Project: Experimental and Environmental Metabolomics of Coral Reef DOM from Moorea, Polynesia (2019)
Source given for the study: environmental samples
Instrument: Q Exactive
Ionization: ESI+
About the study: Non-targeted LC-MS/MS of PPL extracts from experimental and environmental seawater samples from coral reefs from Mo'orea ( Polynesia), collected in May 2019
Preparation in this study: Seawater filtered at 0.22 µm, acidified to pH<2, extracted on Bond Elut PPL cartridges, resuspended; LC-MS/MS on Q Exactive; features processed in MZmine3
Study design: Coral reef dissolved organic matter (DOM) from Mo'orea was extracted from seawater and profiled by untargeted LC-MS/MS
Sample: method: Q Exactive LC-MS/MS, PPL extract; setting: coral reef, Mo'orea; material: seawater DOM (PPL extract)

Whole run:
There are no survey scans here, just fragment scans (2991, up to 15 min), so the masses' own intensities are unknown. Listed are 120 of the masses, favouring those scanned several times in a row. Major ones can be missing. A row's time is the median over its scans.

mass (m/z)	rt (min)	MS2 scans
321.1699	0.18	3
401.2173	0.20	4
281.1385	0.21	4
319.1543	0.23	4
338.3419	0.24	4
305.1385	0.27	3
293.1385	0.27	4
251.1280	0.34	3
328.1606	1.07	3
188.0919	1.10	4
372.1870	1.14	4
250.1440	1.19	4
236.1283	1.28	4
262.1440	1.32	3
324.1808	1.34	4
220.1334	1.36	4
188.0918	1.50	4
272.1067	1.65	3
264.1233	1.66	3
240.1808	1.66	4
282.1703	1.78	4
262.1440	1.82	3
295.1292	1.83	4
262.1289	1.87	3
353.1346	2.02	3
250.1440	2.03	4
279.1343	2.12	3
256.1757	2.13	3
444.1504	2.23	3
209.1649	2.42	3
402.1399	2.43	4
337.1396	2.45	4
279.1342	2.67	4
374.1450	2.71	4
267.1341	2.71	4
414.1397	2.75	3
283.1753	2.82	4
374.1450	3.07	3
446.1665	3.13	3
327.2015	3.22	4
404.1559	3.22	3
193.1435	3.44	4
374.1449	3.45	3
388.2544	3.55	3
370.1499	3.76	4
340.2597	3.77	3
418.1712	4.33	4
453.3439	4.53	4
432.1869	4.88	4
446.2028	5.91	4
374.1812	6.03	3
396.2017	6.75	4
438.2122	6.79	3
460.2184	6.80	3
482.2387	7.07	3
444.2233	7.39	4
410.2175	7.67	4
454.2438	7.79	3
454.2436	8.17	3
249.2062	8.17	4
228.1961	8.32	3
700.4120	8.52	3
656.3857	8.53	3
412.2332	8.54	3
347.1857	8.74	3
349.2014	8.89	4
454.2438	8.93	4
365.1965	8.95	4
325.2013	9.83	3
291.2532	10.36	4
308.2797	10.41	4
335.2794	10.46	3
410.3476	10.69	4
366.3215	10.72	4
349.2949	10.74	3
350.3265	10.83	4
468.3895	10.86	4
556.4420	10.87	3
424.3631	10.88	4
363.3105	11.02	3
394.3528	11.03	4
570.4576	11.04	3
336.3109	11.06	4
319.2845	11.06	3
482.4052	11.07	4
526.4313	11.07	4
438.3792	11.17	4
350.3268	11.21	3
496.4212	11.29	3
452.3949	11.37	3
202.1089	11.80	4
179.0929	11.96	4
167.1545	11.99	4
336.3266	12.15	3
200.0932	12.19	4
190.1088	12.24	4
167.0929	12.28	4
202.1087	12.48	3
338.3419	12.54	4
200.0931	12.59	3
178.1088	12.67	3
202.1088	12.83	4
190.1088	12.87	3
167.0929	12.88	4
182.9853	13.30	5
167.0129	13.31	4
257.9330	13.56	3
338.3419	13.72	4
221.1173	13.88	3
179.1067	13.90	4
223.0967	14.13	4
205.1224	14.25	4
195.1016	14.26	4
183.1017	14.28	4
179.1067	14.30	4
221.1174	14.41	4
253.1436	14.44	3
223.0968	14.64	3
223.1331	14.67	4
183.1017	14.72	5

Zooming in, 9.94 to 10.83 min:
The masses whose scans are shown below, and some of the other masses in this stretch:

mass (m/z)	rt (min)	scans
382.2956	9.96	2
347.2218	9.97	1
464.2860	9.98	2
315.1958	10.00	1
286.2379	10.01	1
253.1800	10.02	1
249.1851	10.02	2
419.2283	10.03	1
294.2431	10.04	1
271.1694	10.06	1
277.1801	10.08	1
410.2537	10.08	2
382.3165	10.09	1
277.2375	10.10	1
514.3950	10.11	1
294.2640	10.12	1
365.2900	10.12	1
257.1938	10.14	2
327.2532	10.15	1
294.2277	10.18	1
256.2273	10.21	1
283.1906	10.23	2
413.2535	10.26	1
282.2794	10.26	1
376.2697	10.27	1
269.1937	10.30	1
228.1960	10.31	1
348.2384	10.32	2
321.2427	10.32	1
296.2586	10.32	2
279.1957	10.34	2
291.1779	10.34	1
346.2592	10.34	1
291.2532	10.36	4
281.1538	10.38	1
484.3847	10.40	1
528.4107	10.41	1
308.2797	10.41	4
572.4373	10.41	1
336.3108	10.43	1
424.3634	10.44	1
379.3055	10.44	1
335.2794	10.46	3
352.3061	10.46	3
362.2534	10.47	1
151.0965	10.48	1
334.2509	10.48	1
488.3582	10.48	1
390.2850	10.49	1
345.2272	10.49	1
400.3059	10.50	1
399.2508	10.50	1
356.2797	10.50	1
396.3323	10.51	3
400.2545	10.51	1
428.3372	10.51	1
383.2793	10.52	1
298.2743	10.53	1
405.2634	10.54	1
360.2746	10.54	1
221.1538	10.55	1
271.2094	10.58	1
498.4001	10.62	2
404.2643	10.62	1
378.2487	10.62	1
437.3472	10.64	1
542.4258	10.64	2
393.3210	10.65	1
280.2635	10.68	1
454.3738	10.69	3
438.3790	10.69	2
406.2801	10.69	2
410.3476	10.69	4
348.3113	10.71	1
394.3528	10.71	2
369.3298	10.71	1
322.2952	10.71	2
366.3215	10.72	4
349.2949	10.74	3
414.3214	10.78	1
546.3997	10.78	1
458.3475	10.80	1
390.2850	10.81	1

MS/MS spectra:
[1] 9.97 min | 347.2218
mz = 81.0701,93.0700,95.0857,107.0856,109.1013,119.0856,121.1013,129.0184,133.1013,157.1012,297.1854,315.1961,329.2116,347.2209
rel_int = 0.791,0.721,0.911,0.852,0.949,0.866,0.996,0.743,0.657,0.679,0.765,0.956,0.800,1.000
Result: Ion formula C21H31O4+; adduct and structure open. Estimated probability 1.00.
Assigned peaks: 81.0701: C6H9+; 93.0700: C7H9+; 95.0857: C7H11+; 107.0856: C8H11+; 109.1013: C8H13+; 119.0856: C9H11+; 121.1013: C9H13+; 129.0184: C5H5O4+; 133.1013: C10H13+; 157.1012: C12H13+; 297.1854: C20H25O2+; 315.1961: C20H27O3+ (CH4O lost); 329.2116: C21H29O3+ (H2O lost); 347.2209: precursor

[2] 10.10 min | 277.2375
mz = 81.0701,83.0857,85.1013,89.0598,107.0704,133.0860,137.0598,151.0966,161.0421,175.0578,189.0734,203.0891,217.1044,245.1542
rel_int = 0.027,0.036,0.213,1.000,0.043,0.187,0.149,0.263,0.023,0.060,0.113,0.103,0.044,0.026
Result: [M+H]+ of C15H32O4, probably 2-[2-(2-nonoxyethoxy)ethoxy]ethanol, CCCCCCCCCOCCOCCOCCO. Estimated probability 0.71. Class: Organooxygen compounds.
Candidates for C15H32O4 [M+H]+, with the chance of each: 0.71 2-[2-(2-nonoxyethoxy)ethoxy]ethanol, CCCCCCCCCOCCOCCOCCO; 0.03 2-[2-[2-(2-methyloctoxy)ethoxy]ethoxy]ethanol, CCCCCCC(C)COCCOCCOCCO; 0.26 none of these
Assigned peaks: 85.1013: C6H13+ (*CCCCCC); 107.0704: C4H11O3+ (*OCCOCCO); 151.0966: C6H15O4+ (*OCCOCCOCCO)

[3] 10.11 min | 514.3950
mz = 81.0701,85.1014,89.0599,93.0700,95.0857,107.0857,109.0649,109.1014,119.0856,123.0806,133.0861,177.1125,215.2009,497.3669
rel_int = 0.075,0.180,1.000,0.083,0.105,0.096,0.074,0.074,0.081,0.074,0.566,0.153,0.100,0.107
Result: [M+NH4]+ of C25H52O9; a weak lead is CCCCCCCCCOCCOCCOCCOCCOCCOCCOCCOCCO or something close to it. Estimated probability 0.50. Class: Organooxygen compounds.
Candidates for C25H52O9 [M+NH4]+, with the chance of each: 0.27 CCCCCCCCCOCCOCCOCCOCCOCCOCCOCCOCCO; 0.73 none of these
Assigned peaks: 81.0701: C6H9+; 85.1014: C6H13+; 89.0599: C4H9O2+; 93.0700: C7H9+; 95.0857: C7H11+; 107.0857: C8H11+; 109.0649: C7H9O+; 109.1014: C8H13+; 119.0856: C9H11+; 123.0806: C8H11O+; 133.0861: C6H13O3+; 177.1125: C8H17O4+; 215.2009: C13H27O2+

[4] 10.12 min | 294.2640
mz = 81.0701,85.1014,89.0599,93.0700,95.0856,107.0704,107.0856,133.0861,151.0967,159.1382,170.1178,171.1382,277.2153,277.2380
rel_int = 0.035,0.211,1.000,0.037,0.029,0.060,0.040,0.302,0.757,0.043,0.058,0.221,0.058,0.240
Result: Comes out with scan 2, and the two masses fit one molecule, C15H32O4, as [M+H]+ there and [M+NH4]+ here. So this ion is probably C15H36NO4+.
Candidates for C15H32O4 [M+NH4]+, with the chance of each: 0.45 2-[2-(2-nonoxyethoxy)ethoxy]ethanol, CCCCCCCCCOCCOCCOCCO; 0.04 2-[2-[2-(7-methyloctoxy)ethoxy]ethoxy]ethanol, CC(C)CCCCCCOCCOCCOCCO; 0.51 none of these
Assigned peaks: 85.1014: C6H13+; 107.0704: C4H11O3+; 107.0856: C8H11+; 151.0967: C6H15O4+; 159.1382: C9H19O2+; 277.2380: C15H33O4+ (NH3 lost)

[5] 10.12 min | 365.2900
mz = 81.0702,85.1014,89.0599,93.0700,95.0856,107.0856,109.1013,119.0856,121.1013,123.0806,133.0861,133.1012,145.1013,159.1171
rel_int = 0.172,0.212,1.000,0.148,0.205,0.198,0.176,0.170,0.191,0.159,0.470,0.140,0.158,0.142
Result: Ion C19H41O6+, likely [M+H]+ of C19H40O6; structure open. This scan alone may not settle the call. Estimated probability 0.85.
Assigned peaks: 81.0702: C6H9+; 85.1014: C6H13+; 89.0599: C4H9O2+; 93.0700: C7H9+; 95.0856: C7H11+; 107.0856: C8H11+; 109.1013: C8H13+; 119.0856: C9H11+; 121.1013: C9H13+; 123.0806: C8H11O+; 133.0861: C6H13O3+; 133.1012: C10H13+; 145.1013: C11H13+; 159.1171: C12H15+

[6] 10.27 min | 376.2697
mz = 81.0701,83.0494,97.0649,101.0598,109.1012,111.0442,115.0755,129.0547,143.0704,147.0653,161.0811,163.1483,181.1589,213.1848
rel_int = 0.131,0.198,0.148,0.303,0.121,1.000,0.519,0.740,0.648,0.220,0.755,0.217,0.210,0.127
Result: Ion C19H38NO6+, likely [M+NH4]+ of C19H34O6; structure open. Estimated probability 1.00. Class: Fatty Acyls.
Assigned peaks: 81.0701: C6H9+; 83.0494: C5H7O+; 97.0649: C6H9O+; 101.0598: C5H9O2+; 109.1012: C8H13+; 111.0442: C6H7O2+; 115.0755: C6H11O2+; 129.0547: C6H9O3+; 143.0704: C7H11O3+; 147.0653: C6H11O4+; 161.0811: C7H13O4+; 163.1483: C12H19+; 181.1589: C12H21O+; 213.1848: C13H25O2+

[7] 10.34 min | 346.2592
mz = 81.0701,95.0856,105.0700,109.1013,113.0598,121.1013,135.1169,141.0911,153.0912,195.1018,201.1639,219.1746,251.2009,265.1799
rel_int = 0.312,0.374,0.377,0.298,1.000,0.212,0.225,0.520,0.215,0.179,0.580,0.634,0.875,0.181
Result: Ion C18H36NO5+, likely [M+NH4]+ of C18H32O5; structure open. Estimated probability 0.96.
Assigned peaks: 81.0701: C6H9+; 95.0856: C7H11+; 105.0700: C8H9+; 109.1013: C8H13+; 113.0598: C6H9O2+; 121.1013: C9H13+; 135.1169: C10H15+; 141.0911: C8H13O2+; 153.0912: C9H13O2+; 201.1639: C15H21+; 219.1746: C15H23O+; 251.2009: C16H27O2+; 265.1799: C16H25O3+

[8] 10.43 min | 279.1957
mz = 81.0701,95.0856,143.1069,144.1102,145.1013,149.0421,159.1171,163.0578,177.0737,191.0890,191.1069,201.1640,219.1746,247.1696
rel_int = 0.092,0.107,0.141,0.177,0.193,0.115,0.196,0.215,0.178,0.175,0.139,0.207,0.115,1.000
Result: Ion formula C17H27O3+; adduct and structure open. Estimated probability 0.99.
Assigned peaks: 81.0701: C6H9+; 95.0856: C7H11+; 143.1069: C8H15O2+; 145.1013: C11H13+; 159.1171: C12H15+; 191.1069: C12H15O2+ (C5H12O lost); 201.1640: C15H21+ (C2H6O3 lost); 219.1746: C15H23O+ (C2H4O2 lost); 247.1696: C16H23O2+ (CH4O lost)

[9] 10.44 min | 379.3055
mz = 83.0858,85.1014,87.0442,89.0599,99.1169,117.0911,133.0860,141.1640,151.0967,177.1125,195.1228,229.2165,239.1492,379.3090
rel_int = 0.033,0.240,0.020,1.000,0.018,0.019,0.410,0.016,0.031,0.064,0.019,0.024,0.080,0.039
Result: Ion formula C20H43O6+; adduct and structure open. Estimated probability 1.00. Class: Organooxygen compounds.
Assigned peaks: 85.1014: C6H13+; 89.0599: C4H9O2+; 133.0860: C6H13O3+; 177.1125: C8H17O4+; 239.1492: C10H23O6+; 379.3090: precursor

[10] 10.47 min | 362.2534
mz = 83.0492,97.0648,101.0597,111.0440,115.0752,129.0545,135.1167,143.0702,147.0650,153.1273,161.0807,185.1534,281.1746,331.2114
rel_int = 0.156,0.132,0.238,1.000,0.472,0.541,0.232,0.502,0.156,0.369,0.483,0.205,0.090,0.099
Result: Ion C18H36NO6+, likely [M+NH4]+ of C18H32O6; structure open. Estimated probability 1.00. Class: Fatty Acyls.
Assigned peaks: 83.0492: C5H7O+; 97.0648: C6H9O+; 101.0597: C5H9O2+; 111.0440: C6H7O2+; 115.0752: C6H11O2+; 129.0545: C6H9O3+; 135.1167: C10H15+; 143.0702: C7H11O3+; 147.0650: C6H11O4+; 153.1273: C10H17O+; 161.0807: C7H13O4+; 185.1534: C11H21O2+; 281.1746: C16H25O4+; 331.2114: C17H31O6+ (CH5N lost)

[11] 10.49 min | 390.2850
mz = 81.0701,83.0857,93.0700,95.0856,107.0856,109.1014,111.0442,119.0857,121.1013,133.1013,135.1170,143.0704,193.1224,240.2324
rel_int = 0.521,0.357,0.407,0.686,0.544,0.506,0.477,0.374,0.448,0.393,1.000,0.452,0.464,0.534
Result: Ion formula C20H40NO6+; adduct and structure open. Estimated probability 0.97.
Assigned peaks: 81.0701: C6H9+; 83.0857: C6H11+; 93.0700: C7H9+; 95.0856: C7H11+; 107.0856: C8H11+; 109.1014: C8H13+; 111.0442: C6H7O2+; 119.0857: C9H11+; 121.1013: C9H13+; 133.1013: C10H13+; 135.1170: C10H15+; 143.0704: C7H11O3+; 193.1224: C12H17O2+; 240.2324: C15H30NO+

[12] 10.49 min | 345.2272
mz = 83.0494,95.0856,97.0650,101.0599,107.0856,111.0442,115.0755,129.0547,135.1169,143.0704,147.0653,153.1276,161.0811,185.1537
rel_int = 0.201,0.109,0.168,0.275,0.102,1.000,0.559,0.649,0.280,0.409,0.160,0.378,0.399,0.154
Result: Elutes with scan 10, and the two masses fit one molecule, C18H32O6, as [M+NH4]+ there and [M+H]+ here. That would make the ion C18H33O6+.
Assigned peaks: 83.0494: C5H7O+; 95.0856: C7H11+; 97.0650: C6H9O+; 101.0599: C5H9O2+; 107.0856: C8H11+; 111.0442: C6H7O2+; 115.0755: C6H11O2+; 129.0547: C6H9O3+; 135.1169: C10H15+; 143.0704: C7H11O3+; 147.0653: C6H11O4+; 153.1276: C10H17O+; 161.0811: C7H13O4+; 185.1537: C11H21O2+

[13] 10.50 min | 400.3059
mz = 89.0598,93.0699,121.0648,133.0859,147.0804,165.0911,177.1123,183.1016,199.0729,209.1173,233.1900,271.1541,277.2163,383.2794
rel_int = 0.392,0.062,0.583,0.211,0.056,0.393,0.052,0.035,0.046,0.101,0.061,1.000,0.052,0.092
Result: [M+NH4]+ of C22H38O5, probably Triton X-45(n=4), CC(C)(C)CC(C)(C)c1ccc(OCCOCCOCCOCCO)cc1. Estimated probability 0.79. Class: Benzene and substituted derivatives.
Candidates for C22H38O5 [M+NH4]+, with the chance of each: 0.79 Triton X-45(n=4), CC(C)(C)CC(C)(C)c1ccc(OCCOCCOCCOCCO)cc1; 0.21 none of these
Assigned peaks: 93.0699: C7H9+; 121.0648: C8H9O+; 147.0804: C10H11O+; 165.0911: C10H13O2+; 209.1173: C12H17O3+; 271.1541: C14H23O5+ (*c1ccc(OCCOCCOCCOCCO)cc1); 383.2794: C22H39O5+ (NH3 lost)

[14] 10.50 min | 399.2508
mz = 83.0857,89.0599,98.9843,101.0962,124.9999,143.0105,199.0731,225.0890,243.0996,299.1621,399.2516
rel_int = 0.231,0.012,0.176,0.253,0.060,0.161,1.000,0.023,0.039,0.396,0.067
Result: Tri(butoxyethyl)phosphate, C18H39O7P, [M+H]+, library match (level 2). SMILES CCCCOCCOP(=O)(OCCOCCCC)OCCOCCCC Stereochemistry is not determined.
Assigned peaks: 83.0857: C6H11+; 98.9843: H4O4P+; 101.0962: C6H13O+ (*CCOCCCC); 124.9999: C2H6O4P+; 143.0105: C2H8O5P+; 199.0731: C6H16O5P+; 225.0890: C8H18O5P+; 243.0996: C8H20O6P+; 299.1621: C12H28O6P+ (*OP(=O)(OCCOCCCC)OCCOCCCC); 399.2516: precursor

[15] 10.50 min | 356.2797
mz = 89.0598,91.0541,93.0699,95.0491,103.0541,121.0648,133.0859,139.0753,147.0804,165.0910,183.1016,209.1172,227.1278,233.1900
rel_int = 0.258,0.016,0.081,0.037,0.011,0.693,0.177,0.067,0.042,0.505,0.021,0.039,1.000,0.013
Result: Ion formula C20H38NO4+; adduct and structure open. Estimated probability 1.00. Class: Benzene and substituted derivatives.
Assigned peaks: 93.0699: C7H9+; 121.0648: C8H9O+; 139.0753: C8H11O2+; 147.0804: C10H11O+; 165.0910: C10H13O2+; 227.1278: C12H19O4+

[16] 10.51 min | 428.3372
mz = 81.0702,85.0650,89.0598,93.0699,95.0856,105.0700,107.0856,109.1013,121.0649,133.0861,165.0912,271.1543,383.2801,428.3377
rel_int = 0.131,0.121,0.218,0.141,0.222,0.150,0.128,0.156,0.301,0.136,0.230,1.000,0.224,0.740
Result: Ion formula C24H46NO5+; adduct and structure open. Estimated probability 0.99.
Assigned peaks: 81.0702: C6H9+; 85.0650: C5H9O+; 93.0699: C7H9+; 95.0856: C7H11+; 105.0700: C8H9+; 107.0856: C8H11+; 109.1013: C8H13+; 121.0649: C8H9O+; 165.0912: C10H13O2+; 271.1543: C14H23O5+; 383.2801: C22H39O5+ (C2H7N lost); 428.3377: precursor

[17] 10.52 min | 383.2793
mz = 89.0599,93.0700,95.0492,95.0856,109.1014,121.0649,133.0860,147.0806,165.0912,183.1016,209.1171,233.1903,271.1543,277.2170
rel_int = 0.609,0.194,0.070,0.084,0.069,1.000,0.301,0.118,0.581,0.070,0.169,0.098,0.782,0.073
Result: Appears at about the same time as scan 13, and together they fit one molecule, C22H38O5, as [M+NH4]+ there and [M+H]+ here. That would make the ion C22H39O5+.
Assigned peaks: 93.0700: C7H9+; 95.0492: C6H7O+; 95.0856: C7H11+; 109.1014: C8H13+; 121.0649: C8H9O+; 147.0806: C10H11O+; 165.0912: C10H13O2+; 183.1016: C10H15O3+; 209.1171: C12H17O3+; 233.1903: C16H25O+; 271.1543: C14H23O5+; 277.2170: C18H29O2+

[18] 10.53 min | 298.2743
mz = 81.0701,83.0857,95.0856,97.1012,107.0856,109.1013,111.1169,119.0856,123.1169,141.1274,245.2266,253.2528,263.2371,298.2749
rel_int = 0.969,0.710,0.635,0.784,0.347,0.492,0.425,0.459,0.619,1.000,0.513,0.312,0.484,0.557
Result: Ion formula C18H36NO2+; adduct and structure open. Estimated probability 1.00.
Assigned peaks: 81.0701: C6H9+; 83.0857: C6H11+; 95.0856: C7H11+; 97.1012: C7H13+; 107.0856: C8H11+; 109.1013: C8H13+; 111.1169: C8H15+; 119.0856: C9H11+; 123.1169: C9H15+; 141.1274: C9H17O+; 245.2266: C18H29+ (2 H2O + NH3 lost); 253.2528: C17H33O+ (CH3NO lost); 263.2371: C18H31O+ (H2O + NH3 lost); 298.2749: precursor

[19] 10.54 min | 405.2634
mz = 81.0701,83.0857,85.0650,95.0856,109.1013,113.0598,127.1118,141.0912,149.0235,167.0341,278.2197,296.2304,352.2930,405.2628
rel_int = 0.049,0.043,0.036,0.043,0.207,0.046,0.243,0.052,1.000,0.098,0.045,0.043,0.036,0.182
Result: Ion C24H37O5+, likely [M+H]+ of C24H36O5; structure open. Estimated probability 0.95. Class: Benzene and substituted derivatives.
Candidates for C24H36O5 [M+H]+, with the chance of each: 0.07 2-O-octanoyl 1-O-octyl benzene-1,2-dicarboxylate, CCCCCCCCOC(=O)c1ccccc1C(=O)OC(=O)CCCCCCC; 0.05 CCCCC(CC)COC(=O)c1ccccc1C(=O)OCC(CC)CCC(C)=O (in silico); 0.03 CCCCCCCCOC(=O)c1ccccc1C(=O)OCCCCCCCC=O (in silico); 0.85 none of these
Assigned peaks: 81.0701: C6H9+; 83.0857: C6H11+; 95.0856: C7H11+; 109.1013: C8H13+; 113.0598: C6H9O2+; 127.1118: C8H15O+; 141.0912: C8H13O2+; 149.0235: C8H5O3+; 167.0341: C8H7O4+; 405.2628: precursor

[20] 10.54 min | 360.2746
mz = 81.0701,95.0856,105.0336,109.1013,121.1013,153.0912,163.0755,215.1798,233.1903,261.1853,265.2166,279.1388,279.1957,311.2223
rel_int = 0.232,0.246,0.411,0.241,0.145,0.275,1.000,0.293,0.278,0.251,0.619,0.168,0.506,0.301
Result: Ion C19H38NO5+, likely [M+NH4]+ of C19H34O5; structure open. Estimated probability 0.98.
Assigned peaks: 81.0701: C6H9+; 95.0856: C7H11+; 105.0336: C7H5O+; 109.1013: C8H13+; 121.1013: C9H13+; 153.0912: C9H13O2+; 163.0755: C10H11O2+; 215.1798: C16H23+; 233.1903: C16H25O+; 261.1853: C17H25O2+; 265.2166: C17H29O2+; 279.1957: C17H27O3+; 311.2223: C18H31O4+

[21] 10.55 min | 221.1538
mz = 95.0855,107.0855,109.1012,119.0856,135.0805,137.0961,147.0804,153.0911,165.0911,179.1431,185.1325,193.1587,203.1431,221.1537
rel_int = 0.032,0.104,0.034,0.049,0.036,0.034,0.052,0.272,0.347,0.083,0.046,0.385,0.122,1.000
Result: Ion formula C14H21O2+; adduct and structure open. Estimated probability 1.00.
Assigned peaks: 95.0855: C7H11+; 107.0855: C8H11+; 109.1012: C8H13+; 119.0856: C9H11+; 135.0805: C9H11O+ (C5H10O lost); 137.0961: C9H13O+ (C5H8O lost); 147.0804: C10H11O+ (C4H10O lost); 153.0911: C9H13O2+ (C5H8 lost); 165.0911: C10H13O2+ (C4H8 lost); 179.1431: C12H19O+ (C2H2O lost); 185.1325: C14H17+ (2 H2O lost); 193.1587: C13H21O+ (CO lost); 203.1431: C14H19O+ (H2O lost); 221.1537: precursor

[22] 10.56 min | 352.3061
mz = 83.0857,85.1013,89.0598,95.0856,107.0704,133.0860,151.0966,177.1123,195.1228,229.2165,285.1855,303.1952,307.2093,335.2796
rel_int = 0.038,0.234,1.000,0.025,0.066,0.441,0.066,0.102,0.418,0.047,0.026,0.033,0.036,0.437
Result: Ion C18H42NO5+, likely [M+NH4]+ of C18H38O5; structure open. Estimated probability 0.99. Class: Organooxygen compounds.
Candidates for C18H38O5 [M+NH4]+, with the chance of each: 0.37 2-[2-[2-(2-decoxyethoxy)ethoxy]ethoxy]ethanol, CCCCCCCCCCOCCOCCOCCOCCO; 0.05 2-[2-[2-[2-(8-methylnonoxy)ethoxy]ethoxy]ethoxy]ethanol, CC(C)CCCCCCCOCCOCCOCCOCCO; 0.58 none of these
Assigned peaks: 85.1013: C6H13+; 107.0704: C4H11O3+; 151.0966: C6H15O4+; 195.1228: C8H19O5+; 335.2796: C18H39O5+ (NH3 lost)

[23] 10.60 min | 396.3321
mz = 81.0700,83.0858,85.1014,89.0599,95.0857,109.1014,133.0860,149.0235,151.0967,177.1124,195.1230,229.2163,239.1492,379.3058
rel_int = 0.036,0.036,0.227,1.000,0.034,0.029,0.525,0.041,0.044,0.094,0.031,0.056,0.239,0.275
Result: Ion C20H46NO6+, likely [M+NH4]+ of C20H42O6; structure open. Estimated probability 0.95. Class: Organooxygen compounds.
Candidates for C20H42O6 [M+NH4]+, with the chance of each: 0.52 2-[2-[2-[2-(2-decoxyethoxy)ethoxy]ethoxy]ethoxy]ethanol, CCCCCCCCCCOCCOCCOCCOCCOCCO; 0.06 CCCCC(C)CCCCOCCOCCOCCOCCOCCO; 0.05 CCCCCCC(C)CCOCCOCCOCCOCCOCCO; 0.04 CC(C)CCCCCCCOCCOCCOCCOCCOCCO; 0.04 CCCCCC(C)CCCOCCOCCOCCOCCOCCO; 0.29 none of these
Assigned peaks: 85.1014: C6H13+; 89.0599: C4H9O2+; 133.0860: C6H13O3+; 151.0967: C6H15O4+; 177.1124: C8H17O4+; 239.1492: C10H23O6+; 379.3058: C20H43O6+ (NH3 lost)

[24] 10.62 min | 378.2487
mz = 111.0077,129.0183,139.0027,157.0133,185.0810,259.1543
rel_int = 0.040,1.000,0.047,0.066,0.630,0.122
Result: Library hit: Tributyl citrate; C18H32O7; [M+NH4]+; OC(CC(=O)OCCCC)(CC(=O)OCCCC)C(=O)OCCCC. No standard was run, so an isomer is possible.
Assigned peaks: 111.0077: C5H3O3+; 129.0183: C5H5O4+; 157.0133: C6H5O5+; 185.0810: C9H13O4+; 259.1543: C13H23O5+

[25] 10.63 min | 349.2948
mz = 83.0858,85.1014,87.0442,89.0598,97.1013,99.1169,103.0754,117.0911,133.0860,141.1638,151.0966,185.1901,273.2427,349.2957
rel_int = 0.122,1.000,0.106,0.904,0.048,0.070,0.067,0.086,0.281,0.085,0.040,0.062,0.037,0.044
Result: Ion formula C19H41O5+; adduct and structure open. Estimated probability 1.00. Class: Organooxygen compounds.
Assigned peaks: 83.0858: C6H11+; 85.1014: C6H13+; 87.0442: C4H7O2+; 97.1013: C7H13+; 99.1169: C7H15+; 103.0754: C5H11O2+; 117.0911: C6H13O2+; 141.1638: C10H21+; 151.0966: C6H15O4+; 185.1901: C12H25O+; 349.2957: precursor

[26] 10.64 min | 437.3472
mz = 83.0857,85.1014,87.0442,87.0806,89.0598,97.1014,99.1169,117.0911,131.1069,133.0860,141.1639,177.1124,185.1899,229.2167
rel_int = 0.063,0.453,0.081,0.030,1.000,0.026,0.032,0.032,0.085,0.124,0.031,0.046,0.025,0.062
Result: Ion formula C23H49O7+; adduct and structure open. Estimated probability 1.00. Class: Organooxygen compounds.
Assigned peaks: 83.0857: C6H11+; 85.1014: C6H13+; 87.0442: C4H7O2+; 89.0598: C4H9O2+; 131.1069: C7H15O2+; 133.0860: C6H13O3+; 177.1124: C8H17O4+; 229.2167: C14H29O2+

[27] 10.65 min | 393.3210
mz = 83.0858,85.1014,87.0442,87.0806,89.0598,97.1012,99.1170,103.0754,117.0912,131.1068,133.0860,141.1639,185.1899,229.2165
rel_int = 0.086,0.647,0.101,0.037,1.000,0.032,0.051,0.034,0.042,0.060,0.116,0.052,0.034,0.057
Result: Ion formula C21H45O6+; adduct and structure open. Estimated probability 0.99. Class: Organooxygen compounds.
Assigned peaks: 83.0858: C6H11+; 85.1014: C6H13+; 87.0442: C4H7O2+; 99.1170: C7H15+; 117.0912: C6H13O2+; 131.1068: C7H15O2+; 141.1639: C10H21+; 229.2165: C14H29O2+

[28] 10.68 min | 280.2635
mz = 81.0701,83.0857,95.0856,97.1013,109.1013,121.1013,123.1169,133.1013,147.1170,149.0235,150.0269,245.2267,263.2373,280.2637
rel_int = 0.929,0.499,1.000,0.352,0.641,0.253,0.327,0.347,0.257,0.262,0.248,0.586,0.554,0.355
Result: Ion formula C18H34NO+; adduct and structure open. Estimated probability 0.99.
Assigned peaks: 81.0701: C6H9+; 83.0857: C6H11+; 95.0856: C7H11+; 97.1013: C7H13+; 109.1013: C8H13+; 121.1013: C9H13+; 123.1169: C9H15+; 133.1013: C10H13+; 147.1170: C11H15+; 245.2267: C18H29+ (H2O + NH3 lost); 263.2373: C18H31O+ (NH3 lost); 280.2637: precursor

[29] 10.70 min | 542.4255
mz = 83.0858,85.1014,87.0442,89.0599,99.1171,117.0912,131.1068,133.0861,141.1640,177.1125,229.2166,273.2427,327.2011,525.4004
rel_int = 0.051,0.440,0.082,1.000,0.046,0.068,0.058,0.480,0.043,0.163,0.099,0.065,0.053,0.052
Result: [M+NH4]+ of C27H56O9; a weak lead is CCCCCCCCCCCOCCOCCOCCOCCOCCOCCOCCOCCO or something close to it. Estimated probability 0.50. Class: Organooxygen compounds.
Assigned peaks: 83.0858: C6H11+; 85.1014: C6H13+; 87.0442: C4H7O2+; 89.0599: C4H9O2+; 99.1171: C7H15+; 117.0912: C6H13O2+; 131.1068: C7H15O2+; 133.0861: C6H13O3+; 141.1640: C10H21+; 177.1125: C8H17O4+; 229.2166: C14H29O2+; 273.2427: C16H33O3+; 327.2011: C14H31O8+; 525.4004: C27H57O9+ (NH3 lost)

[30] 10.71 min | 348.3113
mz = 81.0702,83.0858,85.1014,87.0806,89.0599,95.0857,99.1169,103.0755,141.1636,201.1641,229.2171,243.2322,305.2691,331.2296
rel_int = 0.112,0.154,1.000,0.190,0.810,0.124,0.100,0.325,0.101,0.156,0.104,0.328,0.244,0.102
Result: Ion formula C19H42NO4+; adduct and structure open. Estimated probability 0.91.
Assigned peaks: 81.0702: C6H9+; 83.0858: C6H11+; 85.1014: C6H13+; 87.0806: C5H11O+; 95.0857: C7H11+; 99.1169: C7H15+; 103.0755: C5H11O2+; 141.1636: C10H21+; 229.2171: C14H29O2+; 243.2322: C15H31O2+; 305.2691: C17H37O4+ (C2H5N lost)

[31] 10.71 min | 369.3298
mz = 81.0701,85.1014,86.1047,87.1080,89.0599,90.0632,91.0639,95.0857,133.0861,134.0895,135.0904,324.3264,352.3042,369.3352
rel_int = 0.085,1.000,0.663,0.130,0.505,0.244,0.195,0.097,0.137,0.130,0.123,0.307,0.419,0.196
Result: Losses from the precursor: NH3 to 352.3042. By mass alone: 133.0861 C6H13O3+, 95.0857 C7H11+, 89.0599 C4H9O2+, 85.1014 C6H13+, 81.0701 C6H9+.

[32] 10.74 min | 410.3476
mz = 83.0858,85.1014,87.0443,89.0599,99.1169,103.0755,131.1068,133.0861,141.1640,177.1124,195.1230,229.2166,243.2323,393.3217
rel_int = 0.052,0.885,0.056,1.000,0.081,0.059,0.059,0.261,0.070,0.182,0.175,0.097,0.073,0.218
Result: Ion C21H48NO6+, likely [M+NH4]+ of C21H44O6; structure open. Estimated probability 0.98. Class: Organooxygen compounds.
Candidates for C21H44O6 [M+NH4]+, with the chance of each: 0.11 2-[2-[2-[2-(2-undecoxyethoxy)ethoxy]ethoxy]ethoxy]ethanol, CCCCCCCCCCCOCCOCCOCCOCCOCCO; 0.06 CCCCCCCCCCOCC(C)OCCOCCOCCOCCO (in silico); 0.05 CCCCCCCCCCOCCCOCCOCCOCCOCCO (in silico); 0.78 none of these
Assigned peaks: 83.0858: C6H11+; 85.1014: C6H13+; 87.0443: C4H7O2+; 99.1169: C7H15+; 103.0755: C5H11O2+; 131.1068: C7H15O2+; 141.1640: C10H21+; 195.1230: C8H19O5+; 393.3217: C21H45O6+ (NH3 lost)

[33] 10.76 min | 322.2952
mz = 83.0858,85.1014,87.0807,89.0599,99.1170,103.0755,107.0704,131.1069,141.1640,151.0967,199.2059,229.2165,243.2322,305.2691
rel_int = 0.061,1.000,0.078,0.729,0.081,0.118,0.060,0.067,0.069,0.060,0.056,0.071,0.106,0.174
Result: Ion C17H40NO4+, likely [M+NH4]+ of C17H36O4; structure open. Estimated probability 0.97. Class: Organooxygen compounds.
Candidates for C17H36O4 [M+NH4]+, with the chance of each: 0.21 2-[2-(2-undecoxyethoxy)ethoxy]ethanol, CCCCCCCCCCCOCCOCCOCCO; 0.79 none of these
Assigned peaks: 83.0858: C6H11+; 85.1014: C6H13+; 87.0807: C5H11O+; 99.1170: C7H15+; 103.0755: C5H11O2+; 107.0704: C4H11O3+; 131.1069: C7H15O2+; 141.1640: C10H21+; 151.0967: C6H15O4+; 229.2165: C14H29O2+; 243.2322: C15H31O2+; 305.2691: C17H37O4+ (NH3 lost)

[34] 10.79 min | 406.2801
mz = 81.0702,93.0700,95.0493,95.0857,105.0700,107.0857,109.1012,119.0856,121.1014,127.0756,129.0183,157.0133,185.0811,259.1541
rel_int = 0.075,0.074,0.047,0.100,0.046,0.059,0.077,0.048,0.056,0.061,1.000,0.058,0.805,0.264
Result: Ion C20H40NO7+, likely [M+NH4]+ of C20H36O7; structure open. Estimated probability 0.94. Class: Carboxylic acids and derivatives.
Candidates for C20H36O7 [M+NH4]+, with the chance of each: 0.28 CCCCCCOC(=O)C(O)(CC(=O)OCCCC)CC(=O)OCCCC; 0.15 CCCCCCOC(=O)CC(O)(CC(=O)OCCCC)C(=O)OCCCC (in silico); 0.04 tributyl 2-ethoxypropane-1,2,3-tricarboxylate, CCCCOC(=O)CC(CC(=O)OCCCC)(OCC)C(=O)OCCCC; 0.53 none of these
Assigned peaks: 81.0702: C6H9+; 93.0700: C7H9+; 95.0493: C6H7O+; 95.0857: C7H11+; 105.0700: C8H9+; 107.0857: C8H11+; 109.1012: C8H13+; 119.0856: C9H11+; 121.1014: C9H13+; 127.0756: C7H11O2+; 129.0183: C5H5O4+; 157.0133: C6H5O5+; 185.0811: C9H13O4+; 259.1541: C13H23O5+

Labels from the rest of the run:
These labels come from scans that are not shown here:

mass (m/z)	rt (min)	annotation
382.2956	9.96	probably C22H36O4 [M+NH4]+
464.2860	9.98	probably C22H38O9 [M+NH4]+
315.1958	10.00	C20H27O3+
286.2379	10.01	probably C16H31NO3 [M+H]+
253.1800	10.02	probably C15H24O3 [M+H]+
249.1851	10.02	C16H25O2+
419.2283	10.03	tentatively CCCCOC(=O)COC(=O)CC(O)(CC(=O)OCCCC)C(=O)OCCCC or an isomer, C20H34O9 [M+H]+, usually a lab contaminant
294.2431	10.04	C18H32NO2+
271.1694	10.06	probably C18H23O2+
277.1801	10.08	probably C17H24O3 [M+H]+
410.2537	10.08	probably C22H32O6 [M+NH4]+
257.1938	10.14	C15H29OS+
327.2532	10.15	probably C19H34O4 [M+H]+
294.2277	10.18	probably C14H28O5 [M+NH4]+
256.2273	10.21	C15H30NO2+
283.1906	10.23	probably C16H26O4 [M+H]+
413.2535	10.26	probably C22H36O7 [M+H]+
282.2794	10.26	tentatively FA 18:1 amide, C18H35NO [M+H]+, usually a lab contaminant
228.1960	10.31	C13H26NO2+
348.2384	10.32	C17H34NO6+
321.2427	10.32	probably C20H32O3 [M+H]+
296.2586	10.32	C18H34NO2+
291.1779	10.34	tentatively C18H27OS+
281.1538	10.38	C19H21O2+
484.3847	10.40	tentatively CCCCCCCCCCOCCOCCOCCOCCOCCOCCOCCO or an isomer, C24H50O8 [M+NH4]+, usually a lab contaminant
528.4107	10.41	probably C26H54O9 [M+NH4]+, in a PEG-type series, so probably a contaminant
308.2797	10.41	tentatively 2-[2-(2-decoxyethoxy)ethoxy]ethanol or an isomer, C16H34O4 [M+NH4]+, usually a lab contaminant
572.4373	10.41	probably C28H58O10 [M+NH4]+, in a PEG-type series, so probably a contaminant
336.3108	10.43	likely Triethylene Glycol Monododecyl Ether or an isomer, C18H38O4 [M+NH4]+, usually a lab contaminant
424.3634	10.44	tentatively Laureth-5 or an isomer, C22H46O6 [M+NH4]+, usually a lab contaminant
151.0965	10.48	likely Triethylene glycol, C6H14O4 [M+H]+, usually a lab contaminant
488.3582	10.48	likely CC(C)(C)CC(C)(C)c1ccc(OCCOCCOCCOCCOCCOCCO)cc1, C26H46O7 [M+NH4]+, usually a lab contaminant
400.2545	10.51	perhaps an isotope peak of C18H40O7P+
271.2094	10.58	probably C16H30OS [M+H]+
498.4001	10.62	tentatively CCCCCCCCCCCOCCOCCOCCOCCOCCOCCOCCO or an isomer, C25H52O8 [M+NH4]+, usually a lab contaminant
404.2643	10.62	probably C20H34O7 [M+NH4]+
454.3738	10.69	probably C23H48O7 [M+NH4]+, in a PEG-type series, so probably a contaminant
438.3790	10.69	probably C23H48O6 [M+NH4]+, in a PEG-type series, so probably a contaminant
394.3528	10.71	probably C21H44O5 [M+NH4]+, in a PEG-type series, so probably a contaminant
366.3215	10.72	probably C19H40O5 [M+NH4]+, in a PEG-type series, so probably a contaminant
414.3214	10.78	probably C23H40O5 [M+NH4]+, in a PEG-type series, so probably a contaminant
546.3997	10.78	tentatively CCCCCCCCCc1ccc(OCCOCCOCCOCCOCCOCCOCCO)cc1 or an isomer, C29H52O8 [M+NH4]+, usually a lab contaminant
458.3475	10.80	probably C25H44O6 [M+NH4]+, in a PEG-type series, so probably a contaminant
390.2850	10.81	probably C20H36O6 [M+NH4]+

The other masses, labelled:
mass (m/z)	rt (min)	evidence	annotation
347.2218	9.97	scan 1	C21H31O4+
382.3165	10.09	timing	probably [M+NH4]+ of the molecule that gives 365.2900 (C19H40O6)
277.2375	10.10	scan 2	likely 2-[2-(2-nonoxyethoxy)ethoxy]ethanol, C15H32O4 [M+H]+, usually a lab contaminant
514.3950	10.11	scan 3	tentatively CCCCCCCCCOCCOCCOCCOCCOCCOCCOCCOCCO or an isomer, C25H52O9 [M+NH4]+, usually a lab contaminant
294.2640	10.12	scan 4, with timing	probably [M+NH4]+ of the molecule that gives 277.2375 (likely 2-[2-(2-nonoxyethoxy)ethoxy]ethanol), usually a lab contaminant
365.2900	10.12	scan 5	probably C19H40O6 [M+H]+
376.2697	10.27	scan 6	probably C19H34O6 [M+NH4]+
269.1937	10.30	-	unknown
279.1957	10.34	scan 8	C17H27O3+
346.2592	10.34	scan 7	probably C18H32O5 [M+NH4]+
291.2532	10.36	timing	probably [M+H]+ of the molecule that gives 308.2797 (tentatively 2-[2-(2-decoxyethoxy)ethoxy]ethanol or an isomer), usually a lab contaminant
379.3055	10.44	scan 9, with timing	probably [M+H]+ of the molecule that gives 396.3323 (C20H42O6), in a PEG-type series, so probably a contaminant
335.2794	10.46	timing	probably [M+H]+ of the molecule that gives 352.3061 (C18H38O5), in a PEG-type series, so probably a contaminant
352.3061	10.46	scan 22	probably C18H38O5 [M+NH4]+, in a PEG-type series, so probably a contaminant
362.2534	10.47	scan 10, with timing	probably [M+NH4]+ of the molecule that gives 345.2272 (C18H32O6)
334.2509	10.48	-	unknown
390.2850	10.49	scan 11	C20H40NO6+
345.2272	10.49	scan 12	probably C18H32O6 [M+H]+
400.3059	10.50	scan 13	likely Triton X-45(n=4), C22H38O5 [M+NH4]+, usually a lab contaminant
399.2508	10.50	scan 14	putatively Tri(butoxyethyl)phosphate, C18H39O7P [M+H]+, usually a lab contaminant
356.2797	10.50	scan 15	C20H38NO4+, in a PEG-type series, so probably a contaminant
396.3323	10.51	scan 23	probably C20H42O6 [M+NH4]+, in a PEG-type series, so probably a contaminant
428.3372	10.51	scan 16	C24H46NO5+
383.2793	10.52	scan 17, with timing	probably [M+H]+ of the molecule that gives 400.3059 (likely Triton X-45(n=4)), usually a lab contaminant
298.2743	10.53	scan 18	C18H36NO2+
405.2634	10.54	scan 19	probably C24H36O5 [M+H]+
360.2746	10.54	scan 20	probably C19H34O5 [M+NH4]+
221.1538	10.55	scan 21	C14H21O2+
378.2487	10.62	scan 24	putatively Tributyl citrate, C18H32O7 [M+NH4]+, usually a lab contaminant
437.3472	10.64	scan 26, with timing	probably [M+H]+ of the molecule that gives 454.3738 (C23H48O7), in a PEG-type series, so probably a contaminant
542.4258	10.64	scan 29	tentatively CCCCCCCCCCCOCCOCCOCCOCCOCCOCCOCCOCCO or an isomer, C27H56O9 [M+NH4]+, usually a lab contaminant
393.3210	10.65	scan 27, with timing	probably [M+H]+ of the molecule that gives 410.3476 (C21H44O6), in a PEG-type series, so probably a contaminant
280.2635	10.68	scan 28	C18H34NO+
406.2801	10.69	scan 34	probably C20H36O7 [M+NH4]+
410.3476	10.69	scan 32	probably C21H44O6 [M+NH4]+, in a PEG-type series, so probably a contaminant
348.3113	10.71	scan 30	C19H42NO4+
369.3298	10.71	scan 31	unknown
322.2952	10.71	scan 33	probably C17H36O4 [M+NH4]+, in a PEG-type series, so probably a contaminant
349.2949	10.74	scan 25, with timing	probably [M+H]+ of the molecule that gives 366.3215 (C19H40O5), in a PEG-type series, so probably a contaminant

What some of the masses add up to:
- At 10.10 min, 2 masses probably come from one molecule, likely 2-[2-(2-nonoxyethoxy)ethoxy]ethanol (C15H32O4), usually a lab contaminant: 277.2375 [M+H]+ and 294.2640 [M+NH4]+.
- At 10.12 min, 2 masses probably come from one molecule, C19H40O6: 365.2900 [M+H]+ and 382.3165 [M+NH4]+.
- At 10.41 min, 2 masses probably come from one molecule, tentatively 2-[2-(2-decoxyethoxy)ethoxy]ethanol or an isomer (C16H34O4), usually a lab contaminant: 308.2797 [M+NH4]+ and 291.2532 [M+H]+.
- At 10.46 min, 2 masses probably come from one molecule, C18H38O5, in a PEG-type series, so probably a contaminant: 352.3061 [M+NH4]+ and 335.2794 [M+H]+.
- At 10.49 min, 2 masses probably come from one molecule, C18H32O6: 345.2272 [M+H]+ and 362.2534 [M+NH4]+.
- At 10.50 min, 2 masses probably come from one molecule, likely Triton X-45(n=4) (C22H38O5), usually a lab contaminant: 400.3059 [M+NH4]+ and 383.2793 [M+H]+.
- At 10.51 min, 2 masses probably come from one molecule, C20H42O6, in a PEG-type series, so probably a contaminant: 396.3323 [M+NH4]+ and 379.3055 [M+H]+.
- At 10.69 min, 2 masses probably come from one molecule, C23H48O7, in a PEG-type series, so probably a contaminant: 454.3738 [M+NH4]+ and 437.3472 [M+H]+.
- At 10.69 min, 2 masses probably come from one molecule, C21H44O6, in a PEG-type series, so probably a contaminant: 410.3476 [M+NH4]+ and 393.3210 [M+H]+.
- At 10.72 min, 2 masses probably come from one molecule, C19H40O5, in a PEG-type series, so probably a contaminant: 366.3215 [M+NH4]+ and 349.2949 [M+H]+.